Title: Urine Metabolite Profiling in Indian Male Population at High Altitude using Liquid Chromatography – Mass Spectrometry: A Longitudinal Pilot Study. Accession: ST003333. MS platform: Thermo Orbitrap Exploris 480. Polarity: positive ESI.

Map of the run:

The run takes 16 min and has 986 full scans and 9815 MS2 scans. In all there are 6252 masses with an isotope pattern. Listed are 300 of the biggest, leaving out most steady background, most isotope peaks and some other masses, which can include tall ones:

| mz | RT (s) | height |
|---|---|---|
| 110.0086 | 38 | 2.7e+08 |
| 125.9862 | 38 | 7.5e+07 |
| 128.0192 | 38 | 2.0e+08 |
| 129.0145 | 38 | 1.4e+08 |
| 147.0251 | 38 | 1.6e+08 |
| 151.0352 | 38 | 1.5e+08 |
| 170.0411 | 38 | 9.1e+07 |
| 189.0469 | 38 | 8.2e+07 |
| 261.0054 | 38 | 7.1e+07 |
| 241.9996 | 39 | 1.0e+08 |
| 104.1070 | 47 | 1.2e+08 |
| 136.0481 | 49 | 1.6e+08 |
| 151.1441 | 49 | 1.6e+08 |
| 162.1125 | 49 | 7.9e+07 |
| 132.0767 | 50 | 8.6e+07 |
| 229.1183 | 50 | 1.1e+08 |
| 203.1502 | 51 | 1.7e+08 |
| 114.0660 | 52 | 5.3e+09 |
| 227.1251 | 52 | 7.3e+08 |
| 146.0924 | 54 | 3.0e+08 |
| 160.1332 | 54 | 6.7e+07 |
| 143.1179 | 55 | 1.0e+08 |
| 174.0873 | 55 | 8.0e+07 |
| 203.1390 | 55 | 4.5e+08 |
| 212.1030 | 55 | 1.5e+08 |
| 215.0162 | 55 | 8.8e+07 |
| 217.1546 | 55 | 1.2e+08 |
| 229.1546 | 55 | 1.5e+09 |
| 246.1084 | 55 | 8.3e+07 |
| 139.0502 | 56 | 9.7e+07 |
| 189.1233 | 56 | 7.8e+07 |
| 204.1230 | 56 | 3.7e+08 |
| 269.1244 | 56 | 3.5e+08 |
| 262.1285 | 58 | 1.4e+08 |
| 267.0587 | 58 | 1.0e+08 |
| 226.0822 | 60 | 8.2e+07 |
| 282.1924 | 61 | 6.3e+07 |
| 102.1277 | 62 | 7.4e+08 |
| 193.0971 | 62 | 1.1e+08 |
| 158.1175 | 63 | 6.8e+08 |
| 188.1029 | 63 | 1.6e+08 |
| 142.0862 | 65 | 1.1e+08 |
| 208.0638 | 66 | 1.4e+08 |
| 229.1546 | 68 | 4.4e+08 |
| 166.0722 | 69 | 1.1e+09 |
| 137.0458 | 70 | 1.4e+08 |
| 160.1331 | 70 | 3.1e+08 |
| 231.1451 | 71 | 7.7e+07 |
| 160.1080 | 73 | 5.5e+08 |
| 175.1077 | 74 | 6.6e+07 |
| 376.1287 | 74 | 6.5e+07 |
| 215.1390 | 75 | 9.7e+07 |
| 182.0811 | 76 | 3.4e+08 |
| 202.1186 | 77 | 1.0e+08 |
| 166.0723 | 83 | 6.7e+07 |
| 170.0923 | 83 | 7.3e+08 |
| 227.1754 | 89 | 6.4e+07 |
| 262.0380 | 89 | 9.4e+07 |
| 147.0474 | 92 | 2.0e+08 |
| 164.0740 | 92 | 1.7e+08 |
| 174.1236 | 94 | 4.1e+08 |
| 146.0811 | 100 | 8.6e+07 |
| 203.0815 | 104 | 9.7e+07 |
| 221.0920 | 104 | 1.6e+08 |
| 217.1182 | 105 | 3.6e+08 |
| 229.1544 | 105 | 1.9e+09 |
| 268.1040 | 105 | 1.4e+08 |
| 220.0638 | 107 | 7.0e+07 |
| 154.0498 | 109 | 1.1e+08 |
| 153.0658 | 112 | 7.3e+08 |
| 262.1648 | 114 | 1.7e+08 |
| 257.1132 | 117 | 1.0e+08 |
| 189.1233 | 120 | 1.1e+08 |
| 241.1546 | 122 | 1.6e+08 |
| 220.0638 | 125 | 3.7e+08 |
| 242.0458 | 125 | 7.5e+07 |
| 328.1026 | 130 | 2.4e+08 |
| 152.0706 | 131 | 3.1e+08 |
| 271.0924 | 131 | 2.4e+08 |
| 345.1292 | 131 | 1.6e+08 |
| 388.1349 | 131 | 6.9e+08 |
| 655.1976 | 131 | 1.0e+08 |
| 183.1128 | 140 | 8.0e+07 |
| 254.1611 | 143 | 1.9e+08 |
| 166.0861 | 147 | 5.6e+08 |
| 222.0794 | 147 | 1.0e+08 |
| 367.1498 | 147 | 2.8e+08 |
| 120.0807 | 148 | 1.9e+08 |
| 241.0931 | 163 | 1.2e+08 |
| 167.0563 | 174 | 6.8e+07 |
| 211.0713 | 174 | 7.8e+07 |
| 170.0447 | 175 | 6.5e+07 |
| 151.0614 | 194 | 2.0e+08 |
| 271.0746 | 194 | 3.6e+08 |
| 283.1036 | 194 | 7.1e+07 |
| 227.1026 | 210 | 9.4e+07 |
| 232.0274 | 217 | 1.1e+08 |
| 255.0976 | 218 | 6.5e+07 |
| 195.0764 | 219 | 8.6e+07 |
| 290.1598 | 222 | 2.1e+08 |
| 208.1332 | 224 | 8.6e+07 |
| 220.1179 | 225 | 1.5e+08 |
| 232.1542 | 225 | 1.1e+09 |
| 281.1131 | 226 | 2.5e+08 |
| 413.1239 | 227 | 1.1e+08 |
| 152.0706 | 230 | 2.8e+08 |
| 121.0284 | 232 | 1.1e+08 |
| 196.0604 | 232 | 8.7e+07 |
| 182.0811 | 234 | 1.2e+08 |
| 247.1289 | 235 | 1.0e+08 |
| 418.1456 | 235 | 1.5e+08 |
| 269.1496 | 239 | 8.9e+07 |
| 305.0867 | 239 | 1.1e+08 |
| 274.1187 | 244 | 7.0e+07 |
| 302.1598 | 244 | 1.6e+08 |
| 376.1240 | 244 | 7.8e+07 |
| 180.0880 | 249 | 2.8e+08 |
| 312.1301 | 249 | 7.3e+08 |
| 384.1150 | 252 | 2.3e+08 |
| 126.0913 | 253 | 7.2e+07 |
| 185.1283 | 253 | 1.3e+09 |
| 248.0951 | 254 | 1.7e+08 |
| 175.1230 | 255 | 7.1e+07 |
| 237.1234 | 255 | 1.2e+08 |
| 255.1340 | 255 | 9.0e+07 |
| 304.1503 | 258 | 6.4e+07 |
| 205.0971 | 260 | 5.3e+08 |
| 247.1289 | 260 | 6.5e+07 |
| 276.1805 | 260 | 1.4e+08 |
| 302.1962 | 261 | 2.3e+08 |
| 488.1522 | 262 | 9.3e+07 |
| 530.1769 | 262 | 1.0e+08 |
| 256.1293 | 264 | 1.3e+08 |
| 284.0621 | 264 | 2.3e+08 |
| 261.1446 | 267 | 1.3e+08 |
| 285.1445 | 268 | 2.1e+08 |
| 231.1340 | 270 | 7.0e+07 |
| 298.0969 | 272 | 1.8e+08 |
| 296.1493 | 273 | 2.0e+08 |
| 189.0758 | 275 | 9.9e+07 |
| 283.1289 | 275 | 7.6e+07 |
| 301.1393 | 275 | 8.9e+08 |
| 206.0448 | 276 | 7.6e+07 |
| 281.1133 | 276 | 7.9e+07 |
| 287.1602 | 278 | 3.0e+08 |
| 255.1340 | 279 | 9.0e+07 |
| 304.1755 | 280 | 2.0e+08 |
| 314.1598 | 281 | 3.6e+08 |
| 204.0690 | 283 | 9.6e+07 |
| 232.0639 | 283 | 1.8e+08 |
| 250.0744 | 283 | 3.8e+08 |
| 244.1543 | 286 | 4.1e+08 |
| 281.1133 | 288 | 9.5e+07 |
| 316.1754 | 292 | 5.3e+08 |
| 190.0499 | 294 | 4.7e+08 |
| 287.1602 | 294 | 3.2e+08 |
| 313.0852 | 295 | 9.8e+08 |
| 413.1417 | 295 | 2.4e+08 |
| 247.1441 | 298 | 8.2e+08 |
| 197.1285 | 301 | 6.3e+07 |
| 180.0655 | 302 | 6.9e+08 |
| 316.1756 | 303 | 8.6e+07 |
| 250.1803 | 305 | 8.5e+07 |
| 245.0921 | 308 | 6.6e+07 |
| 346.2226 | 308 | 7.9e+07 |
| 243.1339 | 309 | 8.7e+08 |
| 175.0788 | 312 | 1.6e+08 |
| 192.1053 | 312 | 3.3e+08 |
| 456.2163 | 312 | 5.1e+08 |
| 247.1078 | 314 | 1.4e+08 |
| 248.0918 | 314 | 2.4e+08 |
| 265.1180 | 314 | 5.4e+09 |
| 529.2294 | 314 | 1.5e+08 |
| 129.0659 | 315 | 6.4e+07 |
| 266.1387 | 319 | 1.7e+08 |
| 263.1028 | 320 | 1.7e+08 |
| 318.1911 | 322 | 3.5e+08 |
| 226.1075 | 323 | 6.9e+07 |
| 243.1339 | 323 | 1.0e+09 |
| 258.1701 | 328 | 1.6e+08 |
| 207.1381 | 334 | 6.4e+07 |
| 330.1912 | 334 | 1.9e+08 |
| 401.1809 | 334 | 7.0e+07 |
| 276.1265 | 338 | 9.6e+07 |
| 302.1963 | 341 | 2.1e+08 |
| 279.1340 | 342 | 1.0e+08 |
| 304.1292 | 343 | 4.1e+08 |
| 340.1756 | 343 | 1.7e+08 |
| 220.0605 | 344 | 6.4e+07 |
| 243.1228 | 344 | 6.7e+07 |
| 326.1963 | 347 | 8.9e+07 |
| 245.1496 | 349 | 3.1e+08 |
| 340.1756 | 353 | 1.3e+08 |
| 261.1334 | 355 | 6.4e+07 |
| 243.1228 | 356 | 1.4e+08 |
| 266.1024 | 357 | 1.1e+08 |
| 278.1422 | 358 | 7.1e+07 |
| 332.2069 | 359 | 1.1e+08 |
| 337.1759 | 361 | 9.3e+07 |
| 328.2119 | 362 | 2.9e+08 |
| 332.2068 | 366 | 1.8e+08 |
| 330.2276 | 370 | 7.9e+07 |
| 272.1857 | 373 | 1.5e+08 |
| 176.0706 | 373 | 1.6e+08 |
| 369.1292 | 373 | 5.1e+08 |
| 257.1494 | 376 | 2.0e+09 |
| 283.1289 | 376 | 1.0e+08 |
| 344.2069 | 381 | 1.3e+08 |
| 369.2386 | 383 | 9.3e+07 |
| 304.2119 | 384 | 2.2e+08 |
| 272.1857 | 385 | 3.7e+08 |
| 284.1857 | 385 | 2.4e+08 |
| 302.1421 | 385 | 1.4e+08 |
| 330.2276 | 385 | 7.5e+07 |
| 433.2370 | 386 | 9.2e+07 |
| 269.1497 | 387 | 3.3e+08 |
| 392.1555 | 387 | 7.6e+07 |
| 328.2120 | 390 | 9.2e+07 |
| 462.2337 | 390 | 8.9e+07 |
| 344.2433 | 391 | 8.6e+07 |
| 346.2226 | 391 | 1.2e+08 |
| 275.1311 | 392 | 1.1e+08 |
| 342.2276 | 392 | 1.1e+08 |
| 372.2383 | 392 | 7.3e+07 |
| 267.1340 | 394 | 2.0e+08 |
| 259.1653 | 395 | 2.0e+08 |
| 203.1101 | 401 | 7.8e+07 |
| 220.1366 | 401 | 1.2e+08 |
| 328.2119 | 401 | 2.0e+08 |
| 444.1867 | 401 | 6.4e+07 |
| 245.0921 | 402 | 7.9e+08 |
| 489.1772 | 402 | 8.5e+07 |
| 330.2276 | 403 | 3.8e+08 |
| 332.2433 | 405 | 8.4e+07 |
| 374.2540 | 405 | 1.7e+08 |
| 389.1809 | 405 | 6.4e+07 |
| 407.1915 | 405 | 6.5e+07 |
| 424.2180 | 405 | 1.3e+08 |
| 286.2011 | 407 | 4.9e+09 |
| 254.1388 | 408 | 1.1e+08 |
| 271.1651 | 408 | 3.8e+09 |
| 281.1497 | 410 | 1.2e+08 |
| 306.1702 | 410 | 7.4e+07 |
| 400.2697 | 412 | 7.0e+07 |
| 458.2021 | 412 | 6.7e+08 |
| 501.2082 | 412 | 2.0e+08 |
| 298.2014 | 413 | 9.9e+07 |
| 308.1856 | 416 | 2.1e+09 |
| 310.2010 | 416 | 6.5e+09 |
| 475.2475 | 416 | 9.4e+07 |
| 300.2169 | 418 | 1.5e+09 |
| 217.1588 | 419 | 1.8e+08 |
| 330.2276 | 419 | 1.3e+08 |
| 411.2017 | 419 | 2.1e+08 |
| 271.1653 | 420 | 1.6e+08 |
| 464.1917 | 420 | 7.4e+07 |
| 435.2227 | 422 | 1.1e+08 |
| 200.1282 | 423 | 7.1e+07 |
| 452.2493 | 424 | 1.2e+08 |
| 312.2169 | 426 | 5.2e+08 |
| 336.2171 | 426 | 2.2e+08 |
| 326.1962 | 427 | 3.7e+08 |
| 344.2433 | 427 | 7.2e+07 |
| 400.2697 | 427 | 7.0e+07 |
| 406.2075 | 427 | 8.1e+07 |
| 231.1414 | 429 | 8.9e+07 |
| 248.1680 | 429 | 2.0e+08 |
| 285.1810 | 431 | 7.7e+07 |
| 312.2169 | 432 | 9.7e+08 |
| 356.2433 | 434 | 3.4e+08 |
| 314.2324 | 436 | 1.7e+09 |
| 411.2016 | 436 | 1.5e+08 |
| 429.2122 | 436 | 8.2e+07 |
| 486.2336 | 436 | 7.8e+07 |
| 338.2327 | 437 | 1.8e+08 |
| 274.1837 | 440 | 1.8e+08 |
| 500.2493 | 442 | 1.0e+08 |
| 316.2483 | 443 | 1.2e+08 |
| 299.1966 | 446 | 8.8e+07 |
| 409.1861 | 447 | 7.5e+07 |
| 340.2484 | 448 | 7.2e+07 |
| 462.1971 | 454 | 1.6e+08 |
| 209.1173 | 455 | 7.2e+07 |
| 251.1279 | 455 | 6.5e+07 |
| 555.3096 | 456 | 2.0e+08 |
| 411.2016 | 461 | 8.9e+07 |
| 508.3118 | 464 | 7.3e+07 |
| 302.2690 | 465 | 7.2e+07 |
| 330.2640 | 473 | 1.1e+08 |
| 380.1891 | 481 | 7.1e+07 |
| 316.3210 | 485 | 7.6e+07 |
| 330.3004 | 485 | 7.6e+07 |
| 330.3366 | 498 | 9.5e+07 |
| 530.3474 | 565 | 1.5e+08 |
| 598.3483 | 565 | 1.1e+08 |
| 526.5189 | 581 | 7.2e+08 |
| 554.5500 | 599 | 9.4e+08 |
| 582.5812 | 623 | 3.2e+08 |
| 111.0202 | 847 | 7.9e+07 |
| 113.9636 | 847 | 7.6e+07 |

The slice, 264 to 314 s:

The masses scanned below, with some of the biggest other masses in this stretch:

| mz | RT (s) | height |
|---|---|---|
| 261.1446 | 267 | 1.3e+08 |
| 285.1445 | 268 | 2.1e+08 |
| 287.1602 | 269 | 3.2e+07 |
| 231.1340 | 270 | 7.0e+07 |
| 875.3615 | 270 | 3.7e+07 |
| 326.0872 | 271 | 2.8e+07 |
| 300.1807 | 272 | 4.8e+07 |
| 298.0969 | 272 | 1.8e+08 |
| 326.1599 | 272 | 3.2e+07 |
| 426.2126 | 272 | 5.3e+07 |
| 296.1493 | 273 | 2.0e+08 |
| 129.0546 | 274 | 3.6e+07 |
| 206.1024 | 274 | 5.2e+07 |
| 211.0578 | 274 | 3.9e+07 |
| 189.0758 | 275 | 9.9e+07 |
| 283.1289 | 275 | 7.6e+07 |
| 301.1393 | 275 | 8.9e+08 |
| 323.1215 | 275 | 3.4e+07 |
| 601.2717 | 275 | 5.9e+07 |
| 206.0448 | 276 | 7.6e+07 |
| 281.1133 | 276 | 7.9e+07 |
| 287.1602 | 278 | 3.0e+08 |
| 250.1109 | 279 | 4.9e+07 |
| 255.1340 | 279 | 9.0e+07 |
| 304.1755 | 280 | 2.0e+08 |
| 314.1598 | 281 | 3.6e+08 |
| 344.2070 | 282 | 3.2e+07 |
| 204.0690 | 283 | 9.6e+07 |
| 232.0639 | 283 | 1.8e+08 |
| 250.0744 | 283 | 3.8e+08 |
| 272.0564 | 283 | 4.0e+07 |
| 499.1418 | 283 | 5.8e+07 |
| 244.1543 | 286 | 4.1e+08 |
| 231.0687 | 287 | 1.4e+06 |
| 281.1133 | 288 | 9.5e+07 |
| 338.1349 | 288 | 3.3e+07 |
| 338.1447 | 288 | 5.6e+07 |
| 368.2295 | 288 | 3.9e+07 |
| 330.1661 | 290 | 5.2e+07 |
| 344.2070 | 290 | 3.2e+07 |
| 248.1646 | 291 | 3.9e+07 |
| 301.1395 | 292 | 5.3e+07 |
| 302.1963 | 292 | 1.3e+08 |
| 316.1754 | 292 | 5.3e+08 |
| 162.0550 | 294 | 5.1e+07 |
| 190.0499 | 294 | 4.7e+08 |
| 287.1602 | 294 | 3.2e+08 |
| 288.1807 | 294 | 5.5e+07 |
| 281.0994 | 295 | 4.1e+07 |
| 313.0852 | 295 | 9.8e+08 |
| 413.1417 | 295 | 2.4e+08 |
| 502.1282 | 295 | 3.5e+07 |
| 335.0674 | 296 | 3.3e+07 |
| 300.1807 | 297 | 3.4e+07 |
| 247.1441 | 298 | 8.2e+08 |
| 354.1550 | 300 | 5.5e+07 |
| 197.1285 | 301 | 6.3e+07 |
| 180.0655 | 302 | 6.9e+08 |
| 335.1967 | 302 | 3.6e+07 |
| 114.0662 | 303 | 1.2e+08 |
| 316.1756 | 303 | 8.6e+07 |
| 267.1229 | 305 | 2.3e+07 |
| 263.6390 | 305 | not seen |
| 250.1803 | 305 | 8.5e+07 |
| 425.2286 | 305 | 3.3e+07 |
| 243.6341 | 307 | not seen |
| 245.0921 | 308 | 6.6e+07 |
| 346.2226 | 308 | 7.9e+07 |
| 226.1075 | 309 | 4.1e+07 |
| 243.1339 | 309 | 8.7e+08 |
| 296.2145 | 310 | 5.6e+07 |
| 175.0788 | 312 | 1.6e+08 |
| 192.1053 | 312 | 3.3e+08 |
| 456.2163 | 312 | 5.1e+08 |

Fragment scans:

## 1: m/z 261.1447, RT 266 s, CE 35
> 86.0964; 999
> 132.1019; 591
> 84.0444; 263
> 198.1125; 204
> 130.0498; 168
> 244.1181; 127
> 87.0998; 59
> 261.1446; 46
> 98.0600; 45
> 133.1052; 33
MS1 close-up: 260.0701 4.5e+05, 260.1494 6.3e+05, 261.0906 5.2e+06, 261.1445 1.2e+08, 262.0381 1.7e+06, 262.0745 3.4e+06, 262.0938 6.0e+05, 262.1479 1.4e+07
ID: Neutral formula C11H20N2O5 ([M+H]+); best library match gamma-Glutamylleucine, SMILES CC(C)CC(N=C(O)CCC(N)C(=O)O)C(=O)O. Isomers are not excluded. (Organic acids and derivatives > Carboxylic acids and derivatives).
Annotated peaks: 84.0444 C4H6NO+ (loss of C7H15NO4); 86.0964 C5H12N+ (loss of C6H9NO5); 130.0498 C5H8NO3+ (loss of C6H13NO2); 132.1019 C6H14NO2+ (loss of C5H7NO3); 198.1125 C10H16NO3+ (loss of CH5NO2); 244.1181 C11H18NO5+ (loss of NH3); 261.1446 precursor

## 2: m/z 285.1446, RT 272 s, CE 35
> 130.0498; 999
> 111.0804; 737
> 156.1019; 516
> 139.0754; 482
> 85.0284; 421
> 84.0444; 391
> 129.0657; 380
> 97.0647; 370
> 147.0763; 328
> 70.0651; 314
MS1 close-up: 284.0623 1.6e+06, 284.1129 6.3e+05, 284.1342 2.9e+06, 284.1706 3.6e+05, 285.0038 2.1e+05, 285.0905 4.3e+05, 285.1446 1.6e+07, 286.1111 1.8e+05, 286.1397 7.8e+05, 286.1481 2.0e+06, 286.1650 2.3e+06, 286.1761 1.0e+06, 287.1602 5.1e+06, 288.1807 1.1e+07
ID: The ion is C13H21N2O5+. Likely class: Carboxylic acids and derivatives.
Annotated peaks: 70.0651 C4H8N+; 84.0444 C4H6NO+; 85.0284 C4H5O2+; 97.0647 C6H9O+ (loss of C7H12N2O4); 111.0804 C7H11O+ (loss of C6H10N2O4); 129.0657 C5H9N2O2+ (loss of C8H12O3); 130.0498 C5H8NO3+ (loss of C8H13NO2); 139.0754 C8H11O2+ (loss of C5H10N2O3); 147.0763 C5H11N2O3+ (loss of C8H10O2); 156.1019 C8H14NO2+ (loss of C5H7NO3)

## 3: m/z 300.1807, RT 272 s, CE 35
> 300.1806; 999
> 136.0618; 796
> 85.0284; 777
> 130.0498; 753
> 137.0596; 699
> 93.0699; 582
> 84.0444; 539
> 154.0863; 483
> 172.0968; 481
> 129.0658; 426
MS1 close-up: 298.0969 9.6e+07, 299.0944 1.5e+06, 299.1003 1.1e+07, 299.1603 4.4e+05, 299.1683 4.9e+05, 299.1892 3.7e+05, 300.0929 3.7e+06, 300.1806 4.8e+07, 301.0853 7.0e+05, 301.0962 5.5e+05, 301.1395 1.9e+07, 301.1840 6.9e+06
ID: [M+H]+ of CAR 8:2;O, C15H25NO5 (rule-based lipid annotation).
Annotated peaks: 84.0444 C4H6NO+; 85.0284 C4H5O2+; 93.0699 C7H9+; 130.0498 C5H8NO3+ (loss of C10H18O2); 137.0596 C8H9O2+ (loss of C7H17NO3); 154.0863 C8H12NO2+ (loss of C7H14O3); 172.0968 C8H14NO3+ (loss of C7H12O2); 300.1806 precursor

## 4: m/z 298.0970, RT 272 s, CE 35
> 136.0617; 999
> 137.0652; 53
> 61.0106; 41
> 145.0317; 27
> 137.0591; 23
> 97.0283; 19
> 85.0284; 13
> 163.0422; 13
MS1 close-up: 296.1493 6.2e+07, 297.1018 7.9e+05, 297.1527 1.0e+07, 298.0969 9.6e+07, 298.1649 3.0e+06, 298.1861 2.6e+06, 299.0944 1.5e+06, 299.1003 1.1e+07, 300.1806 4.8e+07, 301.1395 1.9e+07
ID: Neutral formula C11H15N5O3S ([M+H]+); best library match 5'-methylthioadenosine, SMILES CSCC1OC(n2cnc3c(N)ncnc32)C(O)C1O. (Nucleosides, nucleotides, and analogues / 5-deoxyribonucleosides).
Annotated peaks: 61.0106 C2H5S+; 97.0283 C5H5O2+; 136.0617 C5H6N5+ protonated adenine; 145.0317 C6H9O2S+ (loss of C5H7N5O); 163.0422 C6H11O3S+ (*C1OC(CSC)C(O)C1O)

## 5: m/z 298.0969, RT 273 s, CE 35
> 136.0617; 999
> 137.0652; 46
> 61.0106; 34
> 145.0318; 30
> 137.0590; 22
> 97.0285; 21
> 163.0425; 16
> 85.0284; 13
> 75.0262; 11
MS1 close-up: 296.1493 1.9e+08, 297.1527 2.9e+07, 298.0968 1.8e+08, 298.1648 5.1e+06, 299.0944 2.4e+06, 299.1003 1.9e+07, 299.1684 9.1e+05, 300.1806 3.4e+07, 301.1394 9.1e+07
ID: 5'-methylthioadenosine, C11H15N5O3S, [M+H]+, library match (level 2). SMILES CSCC1OC(n2cnc3c(N)ncnc32)C(O)C1O. (Nucleosides, nucleotides, and analogues > 5-deoxyribonucleosides).
Annotated peaks: 61.0106 C2H5S+; 75.0262 C3H7S+; 97.0285 C5H5O2+; 136.0617 C5H6N5+ protonated adenine; 137.0590 C8H9O2+ (loss of C3H7N5OS); 145.0318 C6H9O2S+ (loss of C5H7N5O); 163.0425 C6H11O3S+ (*C1OC(CSC)C(O)C1O)

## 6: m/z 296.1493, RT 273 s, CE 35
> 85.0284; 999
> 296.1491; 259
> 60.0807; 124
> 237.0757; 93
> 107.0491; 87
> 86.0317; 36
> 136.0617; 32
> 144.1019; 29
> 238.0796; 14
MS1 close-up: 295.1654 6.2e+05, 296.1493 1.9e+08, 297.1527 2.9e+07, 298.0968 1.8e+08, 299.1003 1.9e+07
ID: The ion is C15H22NO5+. Likely class: Fatty Acyls.
Annotated peaks: 60.0807 C3H10N+; 85.0284 C4H5O2+; 107.0491 C7H7O+ (loss of C8H15NO4); 237.0757 C12H13O5+ (loss of C3H9N); 296.1491 precursor

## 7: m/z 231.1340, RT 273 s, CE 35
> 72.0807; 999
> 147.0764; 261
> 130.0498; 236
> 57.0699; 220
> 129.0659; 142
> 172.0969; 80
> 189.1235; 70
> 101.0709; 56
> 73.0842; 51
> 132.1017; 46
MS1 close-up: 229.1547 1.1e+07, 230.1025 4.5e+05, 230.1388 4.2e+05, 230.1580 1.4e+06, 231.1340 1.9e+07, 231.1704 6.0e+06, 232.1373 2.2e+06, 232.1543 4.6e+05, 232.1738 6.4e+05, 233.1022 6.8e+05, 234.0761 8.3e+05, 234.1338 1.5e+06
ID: C10H19N2O4+; most likely C10H18N2O4 as [M+H]+. No structure assigned. Likely class: Carboxylic acids and derivatives.
Annotated peaks: 57.0699 C4H9+ (loss of C6H10N2O4); 72.0807 C4H10N+ (loss of C6H9NO4); 101.0709 C4H9N2O+ (loss of C6H10O3); 129.0659 C5H9N2O2+ (loss of C5H10O2); 130.0498 C5H8NO3+ (loss of C5H11NO); 132.1017 C6H14NO2+ (loss of C4H5NO2); 147.0764 C5H11N2O3+ (loss of C5H8O); 172.0969 C8H14NO3+ (loss of C2H5NO); 189.1235 C8H17N2O3+ (loss of C2H2O)

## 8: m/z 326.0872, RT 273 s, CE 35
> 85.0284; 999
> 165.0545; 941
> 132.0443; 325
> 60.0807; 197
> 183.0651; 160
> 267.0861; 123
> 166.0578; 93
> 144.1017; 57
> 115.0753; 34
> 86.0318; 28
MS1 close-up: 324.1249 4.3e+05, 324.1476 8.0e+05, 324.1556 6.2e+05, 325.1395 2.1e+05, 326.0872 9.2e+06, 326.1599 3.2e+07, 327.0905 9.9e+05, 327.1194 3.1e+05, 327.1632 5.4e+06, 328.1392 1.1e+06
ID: C14H16NO8+; most likely C14H15NO8 as [M+H]+. No structure assigned. Likely class: Organooxygen compounds.
Annotated peaks: 60.0807 C3H10N+; 85.0284 C4H5O2+; 132.0443 C8H6NO+ (loss of C6H10O7); 165.0545 C9H9O3+ (loss of C5H7NO5); 183.0651 C9H11O4+ (loss of C5H5NO4); 267.0861 C13H15O6+ (loss of CHNO2)

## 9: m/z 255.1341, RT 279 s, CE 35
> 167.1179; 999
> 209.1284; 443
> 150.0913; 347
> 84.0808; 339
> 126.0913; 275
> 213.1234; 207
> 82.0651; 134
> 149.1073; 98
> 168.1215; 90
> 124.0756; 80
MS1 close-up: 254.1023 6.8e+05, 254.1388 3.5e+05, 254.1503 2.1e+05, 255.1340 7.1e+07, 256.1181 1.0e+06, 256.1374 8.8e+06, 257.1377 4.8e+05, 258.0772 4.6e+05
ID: C12H19N2O4+; most likely C12H18N2O4 as [M+H]+. No structure assigned. Likely class: Carboxylic acids and derivatives.
Chance of each structure for C12H18N2O4 [M+H]+: 2-acetamido-6-(5-oxo-2H-pyrrol-1-yl)hexanoic acid, CC(=O)NC(CCCCN1CC=CC1=O)C(=O)O, p=0.31; CC#CC(=O)NCCCCC(NC(C)=O)C(=O)O (in silico), p=0.03; something else, p=0.66
Annotated peaks: 82.0651 C5H8N+ (loss of C7H11NO4); 84.0808 C5H10N+ (loss of C7H9NO4); 124.0756 C7H10NO+ (loss of C5H9NO3); 126.0913 C7H12NO+ (loss of C5H7NO3); 149.1073 C9H13N2+ (loss of C3H6O4); 150.0913 C9H12NO+ (loss of C3H7NO3); 167.1179 C9H15N2O+ (loss of C3H4O3); 209.1284 C11H17N2O2+ (loss of CH2O2); 213.1234 C10H17N2O3+ (loss of C2H2O)

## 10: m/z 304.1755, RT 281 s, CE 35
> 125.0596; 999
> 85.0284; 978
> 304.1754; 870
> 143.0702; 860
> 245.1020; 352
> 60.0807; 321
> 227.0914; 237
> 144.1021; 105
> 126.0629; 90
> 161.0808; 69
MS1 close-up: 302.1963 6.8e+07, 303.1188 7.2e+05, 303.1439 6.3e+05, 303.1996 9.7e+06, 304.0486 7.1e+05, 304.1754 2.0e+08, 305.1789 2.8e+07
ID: CAR 7:1;O2, C14H25NO6, [M+H]+; acylcarnitine by its class-specific fragments. Only the carbons, unsaturation and extra oxygens of the chain are known.
Annotated peaks: 60.0807 C3H10N+; 85.0284 C4H5O2+; 125.0596 C7H9O2+ (loss of C7H17NO4); 143.0702 C7H11O3+ (loss of C7H15NO3); 144.1021 C7H14NO2+ (loss of C7H12O4); 161.0808 C7H13O4+ (loss of C7H13NO2); 227.0914 C11H15O5+; 245.1020 C11H17O6+ (loss of C3H9N); 304.1754 precursor

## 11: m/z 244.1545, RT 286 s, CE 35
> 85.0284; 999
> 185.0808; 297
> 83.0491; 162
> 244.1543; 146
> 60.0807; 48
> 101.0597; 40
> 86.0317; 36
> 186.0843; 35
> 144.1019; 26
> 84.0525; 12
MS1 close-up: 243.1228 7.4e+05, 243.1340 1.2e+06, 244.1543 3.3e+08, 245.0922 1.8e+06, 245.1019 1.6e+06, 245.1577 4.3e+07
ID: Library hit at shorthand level: CAR 5:1 | C12H22NO4 | [M]+. Class: acylcarnitine.
Annotated peaks: 60.0807 C3H10N+ (loss of C9H12O4); 83.0491 C5H7O+ (loss of C7H15NO3); 85.0284 C4H5O2+ (loss of C8H17NO2); 101.0597 C5H9O2+ (loss of C7H13NO2); 144.1019 C7H14NO2+ (loss of C5H8O2); 185.0808 C9H13O4+ (loss of C3H9N); 244.1543 precursor

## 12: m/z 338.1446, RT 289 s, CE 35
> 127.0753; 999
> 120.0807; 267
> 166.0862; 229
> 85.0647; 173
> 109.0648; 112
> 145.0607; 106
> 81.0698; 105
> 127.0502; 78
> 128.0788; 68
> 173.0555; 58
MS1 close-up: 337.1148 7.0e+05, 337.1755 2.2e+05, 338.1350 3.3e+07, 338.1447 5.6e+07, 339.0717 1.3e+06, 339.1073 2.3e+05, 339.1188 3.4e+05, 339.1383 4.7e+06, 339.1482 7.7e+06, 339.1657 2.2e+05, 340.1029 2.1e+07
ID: The ion is C13H24NO9+.
Annotated peaks: 81.0698 C6H9+; 85.0647 C5H9O+; 109.0648 C7H9O+; 127.0753 C7H11O2+; 166.0862 C9H12NO2+

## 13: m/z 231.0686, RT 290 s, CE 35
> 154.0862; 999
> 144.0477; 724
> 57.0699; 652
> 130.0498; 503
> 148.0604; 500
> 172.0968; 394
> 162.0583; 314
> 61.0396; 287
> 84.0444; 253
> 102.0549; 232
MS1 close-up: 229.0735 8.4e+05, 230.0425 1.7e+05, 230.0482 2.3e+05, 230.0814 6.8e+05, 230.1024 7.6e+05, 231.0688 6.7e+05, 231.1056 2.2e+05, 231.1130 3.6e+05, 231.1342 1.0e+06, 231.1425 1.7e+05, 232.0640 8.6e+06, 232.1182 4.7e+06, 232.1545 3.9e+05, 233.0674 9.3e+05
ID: Low-mass fragments fit 154.0862 C8H12NO2+, 57.0699 C4H9+. No confident formula. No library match. The spectrum may be mixed.

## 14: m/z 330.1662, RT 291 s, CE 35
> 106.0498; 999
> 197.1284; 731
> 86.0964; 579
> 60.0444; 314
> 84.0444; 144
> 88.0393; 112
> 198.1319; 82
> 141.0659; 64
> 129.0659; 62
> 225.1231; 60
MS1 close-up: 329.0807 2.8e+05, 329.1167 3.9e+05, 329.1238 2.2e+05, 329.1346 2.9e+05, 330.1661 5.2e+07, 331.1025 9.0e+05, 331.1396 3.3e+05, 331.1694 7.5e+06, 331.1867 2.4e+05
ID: The ion is C14H24N3O6+. Likely class: Carboxylic acids and derivatives.
Chance of each structure: Glu-Leu-Ser, CC(C)CC(NC(=O)C(N)CCC(=O)O)C(=O)NC(CO)C(=O)O as [M+H-H2O]+, p=0.12; CC(C)CC(NC(=O)C1CCC(=O)N1)C(=O)NC(CO)C(=O)O as [M+H]+ (in silico), p=0.07; Glu-Ile-Ser, CCC(C)C(NC(=O)C(N)CCC(=O)O)C(=O)NC(CO)C(=O)O as [M+H-H2O]+, p=0.04; something else, p=0.77
Annotated peaks: 60.0444 C2H6NO+; 84.0444 C4H6NO+; 86.0964 C5H12N+; 88.0393 C3H6NO2+; 106.0498 C3H8NO3+; 129.0659 C5H9N2O2+; 141.0659 C6H9N2O2+ (loss of C8H15NO4); 197.1284 C10H17N2O2+ (loss of C4H7NO4); 225.1231 C11H17N2O3+ (loss of C3H7NO3)

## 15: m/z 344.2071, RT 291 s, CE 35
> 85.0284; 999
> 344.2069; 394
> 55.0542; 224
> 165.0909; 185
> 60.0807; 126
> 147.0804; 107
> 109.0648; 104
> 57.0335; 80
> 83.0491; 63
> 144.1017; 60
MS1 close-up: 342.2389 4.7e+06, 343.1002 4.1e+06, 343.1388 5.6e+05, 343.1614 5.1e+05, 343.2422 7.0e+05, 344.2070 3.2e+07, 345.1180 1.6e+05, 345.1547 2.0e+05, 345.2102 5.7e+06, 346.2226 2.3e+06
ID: Fragments are those of a acylcarnitine. Mass fits CAR 10:2;O2, C17H29NO6, as [M+H]+.
Annotated peaks: 55.0542 C4H7+; 57.0335 C3H5O+; 60.0807 C3H10N+; 83.0491 C5H7O+; 85.0284 C4H5O2+; 109.0648 C7H9O+; 144.1017 C7H14NO2+; 147.0804 C10H11O+; 165.0909 C10H13O2+ (loss of C7H17NO4); 344.2069 precursor

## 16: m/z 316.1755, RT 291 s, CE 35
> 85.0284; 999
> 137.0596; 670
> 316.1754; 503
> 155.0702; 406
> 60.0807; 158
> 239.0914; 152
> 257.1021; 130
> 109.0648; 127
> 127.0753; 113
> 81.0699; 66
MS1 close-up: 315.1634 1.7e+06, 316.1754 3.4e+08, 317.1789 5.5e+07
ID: Level 3: CAR 8:2;O2 | C15H25NO6 | [M+H]+.
Annotated peaks: 60.0807 C3H10N+; 81.0699 C6H9+; 85.0284 C4H5O2+; 109.0648 C7H9O+; 127.0753 C7H11O2+ (loss of C8H15NO4); 137.0596 C8H9O2+ (loss of C7H17NO4); 155.0702 C8H11O3+ (loss of C7H15NO3); 239.0914 C12H15O5+; 257.1021 C12H17O6+ (loss of C3H9N); 316.1754 precursor

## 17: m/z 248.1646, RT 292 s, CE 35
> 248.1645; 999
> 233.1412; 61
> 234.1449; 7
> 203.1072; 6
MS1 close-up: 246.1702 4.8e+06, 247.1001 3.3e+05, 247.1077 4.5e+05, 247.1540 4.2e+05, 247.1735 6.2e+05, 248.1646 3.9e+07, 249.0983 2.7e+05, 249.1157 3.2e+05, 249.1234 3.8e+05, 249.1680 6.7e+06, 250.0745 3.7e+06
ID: The ion is C15H22NO2+.
Annotated peaks: 203.1072 C13H15O2+ (loss of C2H7N); 233.1412 C14H19NO2+•; 248.1645 precursor

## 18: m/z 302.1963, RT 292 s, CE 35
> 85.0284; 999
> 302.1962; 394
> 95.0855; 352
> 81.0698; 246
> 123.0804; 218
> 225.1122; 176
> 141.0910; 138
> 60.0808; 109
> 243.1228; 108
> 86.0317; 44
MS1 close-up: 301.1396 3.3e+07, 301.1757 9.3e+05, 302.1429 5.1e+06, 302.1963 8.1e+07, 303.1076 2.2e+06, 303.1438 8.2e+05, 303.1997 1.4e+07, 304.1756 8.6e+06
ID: Level 3: CAR 8:1;O | C15H27NO5 | [M+H]+.
Annotated peaks: 60.0808 C3H10N+; 81.0698 C6H9+; 85.0284 C4H5O2+; 95.0855 C7H11+; 123.0804 C8H11O+ (loss of C7H17NO4); 141.0910 C8H13O2+ (loss of C7H15NO3); 225.1122 C12H17O4+; 243.1228 C12H19O5+ (loss of C3H9N); 302.1962 precursor

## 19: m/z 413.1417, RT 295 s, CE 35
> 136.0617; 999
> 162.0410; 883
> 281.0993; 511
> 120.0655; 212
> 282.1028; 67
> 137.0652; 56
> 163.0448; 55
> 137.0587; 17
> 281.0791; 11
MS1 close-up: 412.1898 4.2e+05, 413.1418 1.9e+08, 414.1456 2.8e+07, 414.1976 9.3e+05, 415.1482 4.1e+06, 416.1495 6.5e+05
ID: Level 2: N6-Threonylcarbamoyladenosine | C15H20N6O8 | [M+H]+ | n1(C2OC(CO)C(O)C2O)cnc2c(NC(=O)NC(C(=O)O)C(C)O)ncnc21. Belongs to Nucleosides, nucleotides, and analogues > Purine nucleosides.
Annotated peaks: 120.0655 C4H10NO3+ (*NC(C(=O)O)C(C)O); 136.0617 C5H6N5+ protonated adenine; 162.0410 C6H4N5O+; 281.0993 C10H13N6O4+ (*n1cnc2c(NC(=O)NC(C(=O)O)C(C)O)ncnc21)

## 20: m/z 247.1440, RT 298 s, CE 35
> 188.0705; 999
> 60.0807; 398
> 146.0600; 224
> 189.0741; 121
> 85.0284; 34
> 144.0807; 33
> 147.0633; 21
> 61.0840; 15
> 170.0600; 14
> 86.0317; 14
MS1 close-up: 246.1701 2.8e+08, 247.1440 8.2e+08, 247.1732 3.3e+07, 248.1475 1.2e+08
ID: [M+H]+, C14H18N2O2, C[N+](C)(C)C(Cc1c[nH]c2ccccc12)C(=O)[O-], Hypaphorine [level 2]. Class: Organic acids and derivatives / Carboxylic acids and derivatives.
Annotated peaks: 60.0807 C3H10N+ protonated trimethylamine; 144.0807 C10H10N+ (loss of C4H9NO2); 146.0600 C9H8NO+ (loss of C5H11NO); 170.0600 C11H8NO+; 188.0705 C11H10NO2+ (loss of C3H9N)

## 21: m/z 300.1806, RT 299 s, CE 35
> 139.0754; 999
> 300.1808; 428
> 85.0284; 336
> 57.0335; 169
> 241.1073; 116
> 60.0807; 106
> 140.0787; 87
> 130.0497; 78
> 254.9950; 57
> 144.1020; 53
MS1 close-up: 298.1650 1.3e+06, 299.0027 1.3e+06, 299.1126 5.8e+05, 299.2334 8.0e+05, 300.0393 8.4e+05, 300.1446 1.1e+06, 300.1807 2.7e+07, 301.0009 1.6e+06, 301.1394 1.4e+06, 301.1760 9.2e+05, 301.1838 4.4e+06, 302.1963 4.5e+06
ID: The ion is C15H26NO5+. Likely class: Fatty Acyls.
Annotated peaks: 57.0335 C3H5O+; 60.0807 C3H10N+; 85.0284 C4H5O2+; 130.0497 C5H8NO3+ (loss of C10H18O2); 139.0754 C8H11O2+ (loss of C7H15NO3); 144.1020 C7H14NO2+ (loss of C8H12O3); 241.1073 C12H17O5+ (loss of C3H9N); 300.1808 precursor

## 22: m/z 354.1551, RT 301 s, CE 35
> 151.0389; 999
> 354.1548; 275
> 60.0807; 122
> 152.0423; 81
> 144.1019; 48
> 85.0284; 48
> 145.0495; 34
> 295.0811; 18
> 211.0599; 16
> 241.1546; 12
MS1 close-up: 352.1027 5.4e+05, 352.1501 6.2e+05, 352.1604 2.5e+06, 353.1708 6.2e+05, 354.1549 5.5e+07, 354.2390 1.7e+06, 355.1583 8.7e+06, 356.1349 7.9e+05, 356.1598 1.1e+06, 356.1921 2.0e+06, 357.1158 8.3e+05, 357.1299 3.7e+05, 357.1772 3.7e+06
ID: C17H24NO7+; most likely C17H23NO7 as [M+H]+. No structure assigned.
Chance of each structure for C17H23NO7 [M+H]+: COc1cc(C(=O)CC(=O)OC(CC(=O)[O-])C[N+](C)(C)C)ccc1O (in silico), p=0.19; something else, p=0.81
Annotated peaks: 60.0807 C3H10N+; 85.0284 C4H5O2+; 144.1019 C7H14NO2+; 151.0389 C8H7O3+; 354.1548 precursor

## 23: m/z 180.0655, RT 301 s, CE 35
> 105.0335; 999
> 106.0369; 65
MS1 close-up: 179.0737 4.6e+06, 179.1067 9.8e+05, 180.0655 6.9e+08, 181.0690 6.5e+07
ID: The ion is C9H10NO3+.
Annotated peaks: 105.0335 C7H5O+ (loss of C2H5NO2)

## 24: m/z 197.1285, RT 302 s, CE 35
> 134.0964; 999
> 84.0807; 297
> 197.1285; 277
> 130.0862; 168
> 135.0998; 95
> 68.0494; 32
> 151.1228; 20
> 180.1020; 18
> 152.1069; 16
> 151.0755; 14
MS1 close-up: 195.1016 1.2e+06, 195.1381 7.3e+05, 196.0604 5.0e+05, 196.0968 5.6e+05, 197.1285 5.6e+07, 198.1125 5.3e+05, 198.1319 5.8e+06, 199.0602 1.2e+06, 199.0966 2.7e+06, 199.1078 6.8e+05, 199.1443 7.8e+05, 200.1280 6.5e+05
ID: The ion is C10H17N2O2+. Likely class: Carboxylic acids and derivatives.
Annotated peaks: 84.0807 C5H10N+ (loss of C5H7NO2); 130.0862 C6H12NO2+ (loss of C4H5N); 134.0964 C9H12N+ (loss of CH5NO2); 197.1285 precursor

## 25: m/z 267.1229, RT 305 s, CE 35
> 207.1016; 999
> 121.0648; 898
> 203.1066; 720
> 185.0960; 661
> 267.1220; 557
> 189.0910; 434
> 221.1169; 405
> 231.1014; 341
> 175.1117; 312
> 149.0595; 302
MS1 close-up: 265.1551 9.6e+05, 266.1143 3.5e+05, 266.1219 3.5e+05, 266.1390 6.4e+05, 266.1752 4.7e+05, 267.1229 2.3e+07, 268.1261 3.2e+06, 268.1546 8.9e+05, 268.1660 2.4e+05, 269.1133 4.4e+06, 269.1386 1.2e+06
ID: Ion formula probably C14H19O5+.
Annotated peaks: 121.0648 C8H9O+ (loss of C6H10O4); 149.0595 C9H9O2+ (loss of C5H10O3); 175.1117 C12H15O+ (loss of C2H4O4); 185.0960 C13H13O+; 189.0910 C12H13O2+ (loss of C2H6O3); 203.1066 C13H15O2+ (loss of CH2O2 + H2O); 207.1016 C12H15O3+ (loss of C2H4O2); 221.1169 C13H17O3+ (loss of CH2O2); 231.1014 C14H15O3+ (loss of 2 H2O); 267.1220 precursor

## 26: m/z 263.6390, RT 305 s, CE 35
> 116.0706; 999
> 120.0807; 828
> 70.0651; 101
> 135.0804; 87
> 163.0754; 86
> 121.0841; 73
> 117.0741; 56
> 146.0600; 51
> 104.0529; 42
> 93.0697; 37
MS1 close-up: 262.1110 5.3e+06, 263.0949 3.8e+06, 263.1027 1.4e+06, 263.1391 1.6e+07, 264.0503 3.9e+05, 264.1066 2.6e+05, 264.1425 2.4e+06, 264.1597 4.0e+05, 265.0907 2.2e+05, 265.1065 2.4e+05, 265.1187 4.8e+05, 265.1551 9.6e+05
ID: No confident formula. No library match.

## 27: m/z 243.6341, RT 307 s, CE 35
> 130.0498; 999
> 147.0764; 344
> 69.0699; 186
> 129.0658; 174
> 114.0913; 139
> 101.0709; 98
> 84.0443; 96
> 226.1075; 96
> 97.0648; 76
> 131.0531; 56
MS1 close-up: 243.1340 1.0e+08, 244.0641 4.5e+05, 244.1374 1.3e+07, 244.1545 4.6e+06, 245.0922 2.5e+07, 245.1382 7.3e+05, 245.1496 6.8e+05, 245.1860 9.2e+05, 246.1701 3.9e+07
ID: No confident formula. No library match.

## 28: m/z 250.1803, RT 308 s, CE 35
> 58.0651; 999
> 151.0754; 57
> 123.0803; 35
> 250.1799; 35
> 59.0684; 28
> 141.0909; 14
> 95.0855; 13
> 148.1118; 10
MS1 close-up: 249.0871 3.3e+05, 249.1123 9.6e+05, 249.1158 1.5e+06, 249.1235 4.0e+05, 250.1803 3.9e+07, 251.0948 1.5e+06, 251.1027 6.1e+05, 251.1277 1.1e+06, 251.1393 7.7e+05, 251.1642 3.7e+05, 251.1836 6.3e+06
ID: Likely N,O-Desmethyltramadol, CN(C)CC1CCCCC1(O)c1cccc(O)c1 (C15H23NO2, [M+H]+).
Chance of each structure for C15H23NO2 [M+H]+: N,O-Desmethyltramadol, CN(C)CC1CCCCC1(O)c1cccc(O)c1, p=0.80; something else, p=0.20
Annotated peaks: 58.0651 C3H8N+ dimethyliminium; 151.0754 C9H11O2+ (loss of C6H13N); 250.1799 precursor

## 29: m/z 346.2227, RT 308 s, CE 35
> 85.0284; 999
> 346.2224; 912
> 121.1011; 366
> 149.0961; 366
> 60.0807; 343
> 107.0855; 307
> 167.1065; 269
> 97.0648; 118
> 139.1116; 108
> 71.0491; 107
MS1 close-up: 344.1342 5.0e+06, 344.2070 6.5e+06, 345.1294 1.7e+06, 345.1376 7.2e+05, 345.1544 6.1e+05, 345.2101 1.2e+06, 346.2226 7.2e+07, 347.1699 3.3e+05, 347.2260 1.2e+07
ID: Level 3: CAR 10:1;O2 | C17H31NO6 | [M+H]+.
Annotated peaks: 60.0807 C3H10N+; 71.0491 C4H7O+; 85.0284 C4H5O2+; 97.0648 C6H9O+; 107.0855 C8H11+; 121.1011 C9H13+; 139.1116 C9H15O+; 149.0961 C10H13O+; 167.1065 C10H15O2+ (loss of C7H17NO4); 346.2224 precursor

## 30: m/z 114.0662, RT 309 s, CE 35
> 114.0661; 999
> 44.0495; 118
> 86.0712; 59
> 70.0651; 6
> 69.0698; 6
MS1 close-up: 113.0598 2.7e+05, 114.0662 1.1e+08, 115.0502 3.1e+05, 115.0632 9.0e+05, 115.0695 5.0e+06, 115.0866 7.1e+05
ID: C4H8N3O+; most likely C4H7N3O as [M+H]+. No structure assigned.
Chance of each structure for C4H7N3O [M+H]+: Creatinine, Cn1cc(O)nc1N, p=0.16; something else, p=0.84
Annotated peaks: 44.0495 C2H6N+ (loss of C2H2N2O); 86.0712 C3H8N3+ (loss of CO); 114.0661 precursor

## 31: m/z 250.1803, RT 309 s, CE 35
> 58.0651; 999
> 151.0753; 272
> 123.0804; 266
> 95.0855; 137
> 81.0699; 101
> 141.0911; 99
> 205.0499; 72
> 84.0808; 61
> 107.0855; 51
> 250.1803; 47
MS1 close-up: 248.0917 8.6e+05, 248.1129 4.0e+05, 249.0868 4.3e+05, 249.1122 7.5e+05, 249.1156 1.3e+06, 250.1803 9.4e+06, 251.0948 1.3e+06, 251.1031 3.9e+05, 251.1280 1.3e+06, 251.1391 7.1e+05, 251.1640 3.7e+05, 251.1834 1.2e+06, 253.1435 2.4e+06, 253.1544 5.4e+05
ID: C15H24NO2+; most likely C15H23NO2 as [M+H]+. No structure assigned.
Annotated peaks: 58.0651 C3H8N+ (loss of C12H16O2); 81.0699 C6H9+ (loss of C9H15NO2); 84.0808 C5H10N+ (loss of C10H14O2); 95.0855 C7H11+ (loss of C8H13NO2); 107.0855 C8H11+ (loss of C7H13NO2); 123.0804 C8H11O+ (loss of C7H13NO); 141.0911 C8H13O2+ (loss of C7H11N); 151.0753 C9H11O2+ (loss of C6H13N); 250.1803 precursor

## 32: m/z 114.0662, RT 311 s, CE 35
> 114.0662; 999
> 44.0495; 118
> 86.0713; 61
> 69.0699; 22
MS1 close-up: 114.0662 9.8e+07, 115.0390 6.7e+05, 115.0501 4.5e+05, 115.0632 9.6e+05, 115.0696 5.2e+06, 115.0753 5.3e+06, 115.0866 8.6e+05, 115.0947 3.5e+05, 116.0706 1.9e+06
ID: C4H8N3O+; most likely C4H7N3O as [M+H]+. No structure assigned.
Chance of each structure for C4H7N3O [M+H]+: Creatinine, CN1CC(=O)NC1=N, p=0.36; something else, p=0.64
Annotated peaks: 44.0495 C2H6N+ (loss of C2H2N2O); 86.0713 C3H8N3+ (loss of CO); 114.0662 precursor

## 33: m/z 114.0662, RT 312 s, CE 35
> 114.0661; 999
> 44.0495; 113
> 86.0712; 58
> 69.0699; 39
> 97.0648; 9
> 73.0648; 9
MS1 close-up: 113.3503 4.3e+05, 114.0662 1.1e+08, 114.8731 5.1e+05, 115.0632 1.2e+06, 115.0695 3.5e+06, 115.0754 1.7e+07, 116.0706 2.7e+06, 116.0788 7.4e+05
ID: Likely Creatinine, CN1CC(=O)NC1=N (C4H7N3O, [M+H]+).
Chance of each structure for C4H7N3O [M+H]+: Creatinine, CN1CC(=O)NC1=N, p=0.79; something else, p=0.21
Annotated peaks: 44.0495 C2H6N+ (loss of C2H2N2O); 86.0712 C3H8N3+ (loss of CO); 114.0661 precursor

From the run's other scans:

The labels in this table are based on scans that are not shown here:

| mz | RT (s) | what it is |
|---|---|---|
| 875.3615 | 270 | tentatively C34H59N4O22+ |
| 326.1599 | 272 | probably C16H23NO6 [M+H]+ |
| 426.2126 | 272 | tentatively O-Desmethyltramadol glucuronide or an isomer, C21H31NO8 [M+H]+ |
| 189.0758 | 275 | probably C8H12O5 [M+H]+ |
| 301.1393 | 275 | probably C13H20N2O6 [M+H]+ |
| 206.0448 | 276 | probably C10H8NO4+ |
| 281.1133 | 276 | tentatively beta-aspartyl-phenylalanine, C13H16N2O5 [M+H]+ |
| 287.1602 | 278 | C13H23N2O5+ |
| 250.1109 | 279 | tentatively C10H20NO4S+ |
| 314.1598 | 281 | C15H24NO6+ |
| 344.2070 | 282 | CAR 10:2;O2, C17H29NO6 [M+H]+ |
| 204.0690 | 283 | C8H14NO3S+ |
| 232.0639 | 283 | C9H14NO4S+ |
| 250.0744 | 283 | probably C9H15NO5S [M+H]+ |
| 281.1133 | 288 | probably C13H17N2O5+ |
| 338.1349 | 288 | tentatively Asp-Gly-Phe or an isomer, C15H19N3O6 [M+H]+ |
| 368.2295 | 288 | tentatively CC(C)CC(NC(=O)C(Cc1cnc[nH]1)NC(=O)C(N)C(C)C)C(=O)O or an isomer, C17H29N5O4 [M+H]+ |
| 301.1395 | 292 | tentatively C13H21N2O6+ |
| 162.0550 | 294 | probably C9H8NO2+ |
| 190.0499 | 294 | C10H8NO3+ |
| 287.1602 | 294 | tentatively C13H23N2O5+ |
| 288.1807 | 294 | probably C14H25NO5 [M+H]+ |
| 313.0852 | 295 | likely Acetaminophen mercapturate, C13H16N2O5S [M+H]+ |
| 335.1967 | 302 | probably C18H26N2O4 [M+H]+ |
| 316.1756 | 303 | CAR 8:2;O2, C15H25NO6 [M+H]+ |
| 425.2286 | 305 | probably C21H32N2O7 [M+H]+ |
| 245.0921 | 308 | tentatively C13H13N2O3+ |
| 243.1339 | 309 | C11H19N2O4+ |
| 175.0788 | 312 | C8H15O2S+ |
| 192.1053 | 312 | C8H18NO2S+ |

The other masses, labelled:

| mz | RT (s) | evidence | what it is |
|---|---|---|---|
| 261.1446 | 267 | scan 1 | putatively gamma-Glutamylleucine or an isomer, C11H20N2O5 [M+H]+ |
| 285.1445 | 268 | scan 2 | C13H21N2O5+ |
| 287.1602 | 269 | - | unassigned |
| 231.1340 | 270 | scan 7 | probably C10H18N2O4 [M+H]+ |
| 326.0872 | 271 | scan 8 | probably C14H15NO8 [M+H]+ |
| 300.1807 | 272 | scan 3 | CAR 8:2;O, C15H25NO5 [M+H]+ |
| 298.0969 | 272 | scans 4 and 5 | putatively 5'-methylthioadenosine, C11H15N5O3S [M+H]+ |
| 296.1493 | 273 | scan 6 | C15H22NO5+ |
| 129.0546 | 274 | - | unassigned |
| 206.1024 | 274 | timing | probably [M+NH4]+ of the molecule that gives 189.0758 (C8H12O5) |
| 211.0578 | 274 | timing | probably [M+Na]+ of the molecule that gives 189.0758 (C8H12O5) |
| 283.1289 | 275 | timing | probably [M+H-H2O]+ of the molecule that gives 301.1393 (C13H20N2O6) |
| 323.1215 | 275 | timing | probably [M+Na]+ of the molecule that gives 301.1393 (C13H20N2O6) |
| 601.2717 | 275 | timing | probably [2M+H]+ of the molecule that gives 301.1393 (C13H20N2O6) |
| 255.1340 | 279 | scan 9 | probably C12H18N2O4 [M+H]+ |
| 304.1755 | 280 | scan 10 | CAR 7:1;O2, C14H25NO6 [M+H]+ |
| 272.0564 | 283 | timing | probably [M+Na]+ of the molecule that gives 250.0744 (C9H15NO5S) |
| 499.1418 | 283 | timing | probably [2M+H]+ of the molecule that gives 250.0744 (C9H15NO5S) |
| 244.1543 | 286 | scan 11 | putatively CAR 5:1, C12H22NO4 [M]+ |
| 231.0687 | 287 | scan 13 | unassigned |
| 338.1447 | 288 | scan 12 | C13H24NO9+ |
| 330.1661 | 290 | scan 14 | C14H24N3O6+ |
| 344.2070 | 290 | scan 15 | CAR 10:2;O2, C17H29NO6 [M+H]+ |
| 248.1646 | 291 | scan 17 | C15H22NO2+ |
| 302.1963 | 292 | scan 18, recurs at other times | CAR 8:1;O, C15H27NO5 [M+H]+ (perhaps background, or a peak's tail) |
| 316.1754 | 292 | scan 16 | CAR 8:2;O2, C15H25NO6 [M+H]+ |
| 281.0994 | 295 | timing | probably an in-source fragment of the molecule that gives 413.1417 (putatively N6-Threonylcarbamoyladenosine) |
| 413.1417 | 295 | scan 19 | putatively N6-Threonylcarbamoyladenosine, C15H20N6O8 [M+H]+ |
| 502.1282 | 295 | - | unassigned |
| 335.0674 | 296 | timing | probably [M+Na]+ of the molecule that gives 313.0852 (likely Acetaminophen mercapturate) |
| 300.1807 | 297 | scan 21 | C15H26NO5+ |
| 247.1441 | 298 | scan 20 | putatively Hypaphorine, C14H18N2O2 [M+H]+ |
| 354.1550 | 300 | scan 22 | probably C17H23NO7 [M+H]+ |
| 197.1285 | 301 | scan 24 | C10H17N2O2+ |
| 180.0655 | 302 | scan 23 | C9H10NO3+ |
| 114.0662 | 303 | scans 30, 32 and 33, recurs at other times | likely Creatinine, C4H7N3O [M+H]+ (perhaps background, or a peak's tail) |
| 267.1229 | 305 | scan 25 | tentatively C14H19O5+ |
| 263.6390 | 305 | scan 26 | unassigned |
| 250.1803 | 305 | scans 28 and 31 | likely N,O-Desmethyltramadol, C15H23NO2 [M+H]+ |
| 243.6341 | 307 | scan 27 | unassigned |
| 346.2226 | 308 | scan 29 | CAR 10:1;O2, C17H31NO6 [M+H]+ |
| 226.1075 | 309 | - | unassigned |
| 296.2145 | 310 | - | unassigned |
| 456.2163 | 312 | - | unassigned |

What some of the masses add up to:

- At 275 s, 4 masses probably come from one molecule, C13H20N2O6: 301.1393 [M+H]+, 323.1215 [M+Na]+, 283.1289 [M+H-H2O]+ and 601.2717 [2M+H]+.
- At 275 s, 3 masses probably come from one molecule, C8H12O5: 189.0758 [M+H]+, 211.0578 [M+Na]+ and 206.1024 [M+NH4]+.
- At 283 s, 3 masses probably come from one molecule, C9H15NO5S: 250.0744 [M+H]+, 272.0564 [M+Na]+ and 499.1418 [2M+H]+.
- At 295 s, 2 masses probably come from one molecule, putatively N6-Threonylcarbamoyladenosine (C15H20N6O8): 413.1417 [M+H]+ and 281.0994 fragment.
- At 295 s, 2 masses probably come from one molecule, likely Acetaminophen mercapturate (C13H16N2O5S): 313.0852 [M+H]+ and 335.0674 [M+Na]+.